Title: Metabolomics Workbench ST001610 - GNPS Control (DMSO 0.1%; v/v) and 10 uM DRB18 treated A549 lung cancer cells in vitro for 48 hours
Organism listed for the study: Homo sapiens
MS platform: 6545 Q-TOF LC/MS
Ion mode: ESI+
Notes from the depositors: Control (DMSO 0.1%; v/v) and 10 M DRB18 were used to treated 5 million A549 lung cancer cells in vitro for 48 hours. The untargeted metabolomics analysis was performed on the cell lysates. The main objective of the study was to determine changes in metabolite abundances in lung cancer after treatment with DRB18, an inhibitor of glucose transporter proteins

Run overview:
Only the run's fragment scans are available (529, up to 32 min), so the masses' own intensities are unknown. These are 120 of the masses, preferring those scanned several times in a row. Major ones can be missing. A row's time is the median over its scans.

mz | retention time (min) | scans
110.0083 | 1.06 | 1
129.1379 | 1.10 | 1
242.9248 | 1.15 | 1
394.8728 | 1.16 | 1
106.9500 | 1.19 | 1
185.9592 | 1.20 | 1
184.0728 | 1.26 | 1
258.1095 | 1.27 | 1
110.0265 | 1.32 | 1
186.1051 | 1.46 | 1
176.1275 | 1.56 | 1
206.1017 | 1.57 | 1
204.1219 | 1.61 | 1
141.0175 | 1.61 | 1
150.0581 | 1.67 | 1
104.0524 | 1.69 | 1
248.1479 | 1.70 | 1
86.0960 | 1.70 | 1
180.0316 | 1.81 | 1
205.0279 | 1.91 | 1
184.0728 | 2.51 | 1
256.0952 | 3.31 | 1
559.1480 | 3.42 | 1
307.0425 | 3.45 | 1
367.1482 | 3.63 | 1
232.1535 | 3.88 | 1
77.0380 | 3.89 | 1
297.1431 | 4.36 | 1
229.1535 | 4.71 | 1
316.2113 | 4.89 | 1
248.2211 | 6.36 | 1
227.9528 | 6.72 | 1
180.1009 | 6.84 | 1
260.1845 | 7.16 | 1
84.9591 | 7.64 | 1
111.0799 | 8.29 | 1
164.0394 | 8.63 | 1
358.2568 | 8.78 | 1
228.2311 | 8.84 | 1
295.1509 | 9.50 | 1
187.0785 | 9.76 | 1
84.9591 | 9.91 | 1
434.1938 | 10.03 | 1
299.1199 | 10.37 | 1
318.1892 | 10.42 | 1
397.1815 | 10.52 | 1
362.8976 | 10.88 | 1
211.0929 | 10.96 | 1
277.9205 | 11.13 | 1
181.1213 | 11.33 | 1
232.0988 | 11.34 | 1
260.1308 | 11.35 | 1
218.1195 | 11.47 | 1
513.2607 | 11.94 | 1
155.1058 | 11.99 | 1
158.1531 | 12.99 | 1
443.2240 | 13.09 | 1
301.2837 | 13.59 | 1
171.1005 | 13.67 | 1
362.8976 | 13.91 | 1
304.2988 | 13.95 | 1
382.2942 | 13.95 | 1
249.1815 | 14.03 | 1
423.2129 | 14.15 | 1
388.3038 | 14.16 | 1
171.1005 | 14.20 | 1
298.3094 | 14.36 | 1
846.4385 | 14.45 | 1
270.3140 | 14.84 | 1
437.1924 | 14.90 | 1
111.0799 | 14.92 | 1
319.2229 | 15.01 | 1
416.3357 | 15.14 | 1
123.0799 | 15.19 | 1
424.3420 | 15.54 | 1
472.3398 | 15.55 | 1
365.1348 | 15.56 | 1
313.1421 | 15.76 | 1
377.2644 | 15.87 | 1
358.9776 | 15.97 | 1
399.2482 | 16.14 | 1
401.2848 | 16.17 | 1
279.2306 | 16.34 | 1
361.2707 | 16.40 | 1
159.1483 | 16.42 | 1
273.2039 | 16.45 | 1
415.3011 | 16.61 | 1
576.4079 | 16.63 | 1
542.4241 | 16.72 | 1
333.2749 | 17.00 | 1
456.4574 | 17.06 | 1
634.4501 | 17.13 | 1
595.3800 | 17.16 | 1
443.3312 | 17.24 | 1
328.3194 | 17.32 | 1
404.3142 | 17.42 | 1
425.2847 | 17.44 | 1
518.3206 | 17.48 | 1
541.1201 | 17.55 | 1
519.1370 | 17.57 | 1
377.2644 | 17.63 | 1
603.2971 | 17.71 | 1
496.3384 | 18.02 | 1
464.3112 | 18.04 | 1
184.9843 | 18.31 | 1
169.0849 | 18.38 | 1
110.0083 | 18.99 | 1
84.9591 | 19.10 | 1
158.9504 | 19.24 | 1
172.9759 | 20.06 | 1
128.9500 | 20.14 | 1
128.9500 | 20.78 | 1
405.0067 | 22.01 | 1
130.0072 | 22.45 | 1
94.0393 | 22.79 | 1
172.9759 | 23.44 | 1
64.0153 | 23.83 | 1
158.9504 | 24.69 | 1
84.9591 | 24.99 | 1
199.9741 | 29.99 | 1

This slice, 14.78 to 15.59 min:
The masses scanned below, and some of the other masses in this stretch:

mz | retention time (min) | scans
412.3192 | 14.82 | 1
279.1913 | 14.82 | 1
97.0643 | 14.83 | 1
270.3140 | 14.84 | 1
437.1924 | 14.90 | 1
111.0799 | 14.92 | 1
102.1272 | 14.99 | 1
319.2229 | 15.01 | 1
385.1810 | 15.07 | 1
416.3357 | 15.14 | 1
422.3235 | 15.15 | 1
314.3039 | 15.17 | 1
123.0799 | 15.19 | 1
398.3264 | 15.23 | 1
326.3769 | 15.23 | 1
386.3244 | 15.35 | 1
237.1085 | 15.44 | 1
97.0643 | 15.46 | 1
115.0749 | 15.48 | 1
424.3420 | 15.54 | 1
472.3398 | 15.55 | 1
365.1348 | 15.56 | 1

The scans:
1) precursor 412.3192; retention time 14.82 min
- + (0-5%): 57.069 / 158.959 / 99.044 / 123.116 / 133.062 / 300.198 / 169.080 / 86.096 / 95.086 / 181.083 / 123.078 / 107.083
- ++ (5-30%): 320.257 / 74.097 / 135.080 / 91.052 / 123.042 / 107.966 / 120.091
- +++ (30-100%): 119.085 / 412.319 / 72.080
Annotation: Best ion formula, uncertain: C27H42NO2+.
Peak formulas, by exact mass:
  m/z 412.319 precursor
  m/z 320.257 C20H34NO2+
  m/z 135.080 C9H11O+
  m/z 123.116 C9H15+
  m/z 119.085 C9H11+
  m/z 99.044 C5H7O2+
  m/z 74.097 C4H12N+
  m/z 72.080 C4H10N+
  m/z 57.069 C4H9+

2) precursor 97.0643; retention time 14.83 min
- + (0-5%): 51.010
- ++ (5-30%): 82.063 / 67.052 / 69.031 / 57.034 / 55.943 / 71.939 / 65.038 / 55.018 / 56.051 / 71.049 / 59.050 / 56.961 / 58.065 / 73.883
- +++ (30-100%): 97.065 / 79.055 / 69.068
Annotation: Ion C6H9O+, likely [M+H]+ of C6H8O; structure open.

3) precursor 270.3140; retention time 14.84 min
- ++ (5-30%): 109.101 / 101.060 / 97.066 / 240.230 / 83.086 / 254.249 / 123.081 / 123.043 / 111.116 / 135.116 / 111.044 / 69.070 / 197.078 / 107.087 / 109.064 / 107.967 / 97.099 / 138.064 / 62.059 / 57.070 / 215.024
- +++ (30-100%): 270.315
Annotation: Best ion formula, uncertain: C18H40N+. Some main peaks are unassigned, so the spectrum may be mixed.

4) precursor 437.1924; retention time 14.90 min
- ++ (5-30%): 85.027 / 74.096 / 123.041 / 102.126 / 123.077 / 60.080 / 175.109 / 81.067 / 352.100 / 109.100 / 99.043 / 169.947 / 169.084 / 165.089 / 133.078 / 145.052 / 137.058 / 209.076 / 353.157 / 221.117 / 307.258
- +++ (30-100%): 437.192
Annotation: Fragments with one fitting formula: 74.096 C4H12N+, 60.080 C3H10N+.

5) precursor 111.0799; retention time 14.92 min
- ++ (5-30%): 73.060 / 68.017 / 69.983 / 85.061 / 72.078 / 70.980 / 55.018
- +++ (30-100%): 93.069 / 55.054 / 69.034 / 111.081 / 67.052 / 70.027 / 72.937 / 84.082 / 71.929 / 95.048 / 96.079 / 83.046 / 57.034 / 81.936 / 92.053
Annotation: Neutral losses: H2O to 93.069, C3H6 to 69.034, C4H8 to 55.018. Fragments with one fitting formula: 57.034 C3H5O+, 55.054 C4H7+, 55.018 C3H3O+.

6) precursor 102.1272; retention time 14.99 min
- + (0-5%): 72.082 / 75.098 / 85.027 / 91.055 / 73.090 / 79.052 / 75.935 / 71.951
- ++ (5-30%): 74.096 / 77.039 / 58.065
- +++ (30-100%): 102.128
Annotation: Ion formula C6H16N+; adduct and structure open. This scan alone may not settle the call.

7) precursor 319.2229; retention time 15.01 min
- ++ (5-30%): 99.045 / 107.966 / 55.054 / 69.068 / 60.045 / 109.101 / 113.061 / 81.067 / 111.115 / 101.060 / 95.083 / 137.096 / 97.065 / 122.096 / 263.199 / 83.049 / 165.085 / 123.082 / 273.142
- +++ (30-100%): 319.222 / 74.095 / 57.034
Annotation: Fragments with one fitting formula: 113.061 C6H9O2+, 101.060 C5H9O2+, 74.095 C4H12N+, 60.045 C2H6NO+, 57.034 C3H5O+, 55.054 C4H7+.

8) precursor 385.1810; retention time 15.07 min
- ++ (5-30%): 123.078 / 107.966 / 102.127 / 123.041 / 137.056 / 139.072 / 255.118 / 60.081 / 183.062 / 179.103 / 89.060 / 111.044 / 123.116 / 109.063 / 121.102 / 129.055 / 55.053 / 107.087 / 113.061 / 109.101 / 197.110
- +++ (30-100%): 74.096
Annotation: Fragments with one fitting formula: 121.102 C9H13+, 102.127 C6H16N+, 89.060 C4H9O2+, 74.096 C4H12N+, 60.081 C3H10N+, 55.053 C4H7+.

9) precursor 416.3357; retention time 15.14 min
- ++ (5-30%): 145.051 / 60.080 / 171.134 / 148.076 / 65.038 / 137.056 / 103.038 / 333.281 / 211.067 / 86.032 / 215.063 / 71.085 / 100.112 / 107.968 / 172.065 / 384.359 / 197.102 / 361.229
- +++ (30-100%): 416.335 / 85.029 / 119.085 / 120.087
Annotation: Lipid: CAR 16:0;O (C23H45NO5, [M+H]+).
Peak formulas, by exact mass:
  m/z 416.335 precursor
  m/z 333.281 C22H37O2+
  m/z 148.076 C9H10NO+
  m/z 145.051 C6H9O4+
  m/z 119.085 C9H11+
  m/z 103.038 C4H7O3+
  m/z 100.112 C6H14N+
  m/z 85.029 C4H5O2+
  m/z 71.085 C5H11+
  m/z 65.038 C5H5+
  m/z 60.080 C3H10N+

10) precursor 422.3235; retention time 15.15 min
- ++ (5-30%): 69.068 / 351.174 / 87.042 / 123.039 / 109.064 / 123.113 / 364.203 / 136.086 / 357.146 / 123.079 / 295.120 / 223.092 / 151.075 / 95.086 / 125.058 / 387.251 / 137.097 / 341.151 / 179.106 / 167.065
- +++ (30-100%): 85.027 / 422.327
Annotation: Fragments with one fitting formula: 95.086 C7H11+.

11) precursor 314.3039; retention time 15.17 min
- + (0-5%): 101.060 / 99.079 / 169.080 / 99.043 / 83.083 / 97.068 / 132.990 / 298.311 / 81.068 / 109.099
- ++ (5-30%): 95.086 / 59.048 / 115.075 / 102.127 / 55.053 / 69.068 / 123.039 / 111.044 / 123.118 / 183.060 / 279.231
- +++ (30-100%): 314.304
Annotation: Fragments with one fitting formula: 102.127 C6H16N+, 95.086 C7H11+.

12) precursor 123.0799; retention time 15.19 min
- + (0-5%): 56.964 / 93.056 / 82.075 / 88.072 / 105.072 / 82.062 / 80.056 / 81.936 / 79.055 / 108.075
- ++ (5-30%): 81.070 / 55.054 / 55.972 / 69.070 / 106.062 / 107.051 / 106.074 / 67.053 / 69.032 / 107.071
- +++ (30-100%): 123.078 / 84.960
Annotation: Ion formula C8H11O+; adduct and structure open.

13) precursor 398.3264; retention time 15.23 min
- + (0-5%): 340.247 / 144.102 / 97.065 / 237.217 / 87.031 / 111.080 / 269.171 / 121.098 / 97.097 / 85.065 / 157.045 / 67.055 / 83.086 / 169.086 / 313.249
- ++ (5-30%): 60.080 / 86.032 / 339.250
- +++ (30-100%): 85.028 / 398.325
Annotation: Elutes with scan 9, and together they fit one molecule, C23H45NO5, as [M+H]+ there and [M+H-H2O]+ here. From this scan alone: CAR 16:1, C23H43NO4, [M+H]+; acylcarnitine by its class-specific fragments.
Peak formulas, by exact mass:
  m/z 398.325 precursor
  m/z 340.247 C19H34NO4+
  m/z 339.250 C20H35O4+
  m/z 85.028 C4H5O2+
  m/z 60.080 C3H10N+

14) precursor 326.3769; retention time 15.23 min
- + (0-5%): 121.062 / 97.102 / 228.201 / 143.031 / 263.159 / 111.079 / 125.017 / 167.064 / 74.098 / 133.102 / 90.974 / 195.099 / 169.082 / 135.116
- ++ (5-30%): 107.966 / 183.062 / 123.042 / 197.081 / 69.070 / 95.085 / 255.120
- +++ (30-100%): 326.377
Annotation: Fragments with one fitting formula: 97.102 C7H13+, 69.070 C5H9+.

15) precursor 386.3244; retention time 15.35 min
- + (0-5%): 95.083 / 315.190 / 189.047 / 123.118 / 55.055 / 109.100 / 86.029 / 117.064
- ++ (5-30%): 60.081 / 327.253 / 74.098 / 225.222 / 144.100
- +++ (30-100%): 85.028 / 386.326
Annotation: Lipid: CAR 15:0 (C22H43NO4, [M+H]+).
Peak formulas, by exact mass:
  m/z 386.326 precursor
  m/z 327.253 C19H35O4+
  m/z 225.222 C15H29O+
  m/z 85.028 C4H5O2+
  m/z 60.081 C3H10N+

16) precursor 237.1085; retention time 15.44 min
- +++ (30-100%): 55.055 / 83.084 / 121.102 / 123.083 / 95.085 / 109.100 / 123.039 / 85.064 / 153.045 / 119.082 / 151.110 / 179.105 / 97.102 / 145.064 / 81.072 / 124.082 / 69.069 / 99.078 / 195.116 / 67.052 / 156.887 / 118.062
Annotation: Fragments with one fitting formula: 121.102 C9H13+, 95.085 C7H11+, 83.084 C6H11+, 69.069 C5H9+.

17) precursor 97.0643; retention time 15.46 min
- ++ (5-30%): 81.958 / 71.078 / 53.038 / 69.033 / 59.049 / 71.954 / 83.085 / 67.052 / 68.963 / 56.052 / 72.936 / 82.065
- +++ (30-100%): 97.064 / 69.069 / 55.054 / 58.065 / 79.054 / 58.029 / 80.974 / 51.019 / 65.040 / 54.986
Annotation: Best ion formula, uncertain: C6H9O+.

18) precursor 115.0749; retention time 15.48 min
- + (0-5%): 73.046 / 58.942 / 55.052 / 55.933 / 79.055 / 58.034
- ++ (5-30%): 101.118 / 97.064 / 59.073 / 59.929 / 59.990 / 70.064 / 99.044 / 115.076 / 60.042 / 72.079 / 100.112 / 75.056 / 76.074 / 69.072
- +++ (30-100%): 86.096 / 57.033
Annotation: Neutral losses: H2O to 97.064. Fragments with one fitting formula: 75.056 C2H7N2O+, 70.064 C4H8N+, 57.033 C3H5O+.

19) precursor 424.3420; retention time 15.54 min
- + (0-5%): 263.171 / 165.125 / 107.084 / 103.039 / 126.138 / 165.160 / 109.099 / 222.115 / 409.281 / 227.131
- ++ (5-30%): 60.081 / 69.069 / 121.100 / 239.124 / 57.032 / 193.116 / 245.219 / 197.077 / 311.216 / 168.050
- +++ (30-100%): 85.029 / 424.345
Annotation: Ion formula C25H46NO4+; adduct and structure open.
Peak formulas, by exact mass:
  m/z 424.345 precursor
  m/z 103.039 C4H7O3+
  m/z 85.029 C4H5O2+
  m/z 69.069 C5H9+
  m/z 60.081 C3H10N+

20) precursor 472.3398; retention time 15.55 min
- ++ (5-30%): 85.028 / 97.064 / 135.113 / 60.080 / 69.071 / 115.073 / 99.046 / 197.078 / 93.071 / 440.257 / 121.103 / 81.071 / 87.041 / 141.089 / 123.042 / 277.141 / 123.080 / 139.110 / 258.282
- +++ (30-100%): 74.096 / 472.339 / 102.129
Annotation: Best ion formula, uncertain: C29H46NO4+. This spectrum alone may not be enough to confirm it. Some main peaks are unassigned, so the spectrum may be mixed.

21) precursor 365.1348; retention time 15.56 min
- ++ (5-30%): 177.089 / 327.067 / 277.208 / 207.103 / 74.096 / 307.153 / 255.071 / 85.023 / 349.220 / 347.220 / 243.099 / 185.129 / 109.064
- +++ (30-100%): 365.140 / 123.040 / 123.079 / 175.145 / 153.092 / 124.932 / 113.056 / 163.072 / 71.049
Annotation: Fragments with one fitting formula: 74.096 C4H12N+.

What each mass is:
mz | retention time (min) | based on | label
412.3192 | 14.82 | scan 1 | tentatively C27H42NO2+
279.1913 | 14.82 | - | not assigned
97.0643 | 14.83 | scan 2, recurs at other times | probably C6H8O [M+H]+ (perhaps background, or a peak's tail)
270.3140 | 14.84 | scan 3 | tentatively C18H40N+ (the spectrum may be mixed)
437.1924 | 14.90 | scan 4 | not assigned
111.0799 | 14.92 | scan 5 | not assigned
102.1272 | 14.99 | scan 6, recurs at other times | probably C6H16N+ (perhaps background, or a peak's tail)
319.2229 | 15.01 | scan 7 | not assigned
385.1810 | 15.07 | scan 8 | not assigned
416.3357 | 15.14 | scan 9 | CAR 16:0;O, C23H45NO5 [M+H]+
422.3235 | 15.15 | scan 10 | not assigned
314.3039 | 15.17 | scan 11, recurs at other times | not assigned (perhaps background, or a peak's tail)
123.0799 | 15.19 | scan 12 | probably C8H11O+
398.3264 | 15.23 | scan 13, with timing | CAR 16:1, C23H43NO4 [M+H]+, though it may just be [M+H-H2O]+ of the molecule that gives 416.3357 (CAR 16:0;O)
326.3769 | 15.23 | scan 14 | not assigned
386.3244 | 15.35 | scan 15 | CAR 15:0, C22H43NO4 [M+H]+
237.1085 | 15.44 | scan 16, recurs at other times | not assigned (perhaps background, or a peak's tail)
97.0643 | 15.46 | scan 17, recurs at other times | tentatively C6H9O+ (perhaps background, or a peak's tail)
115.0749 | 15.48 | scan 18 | not assigned
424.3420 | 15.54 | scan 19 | C25H46NO4+
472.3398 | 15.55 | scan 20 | tentatively C29H46NO4+ (the spectrum may be mixed)
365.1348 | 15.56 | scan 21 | not assigned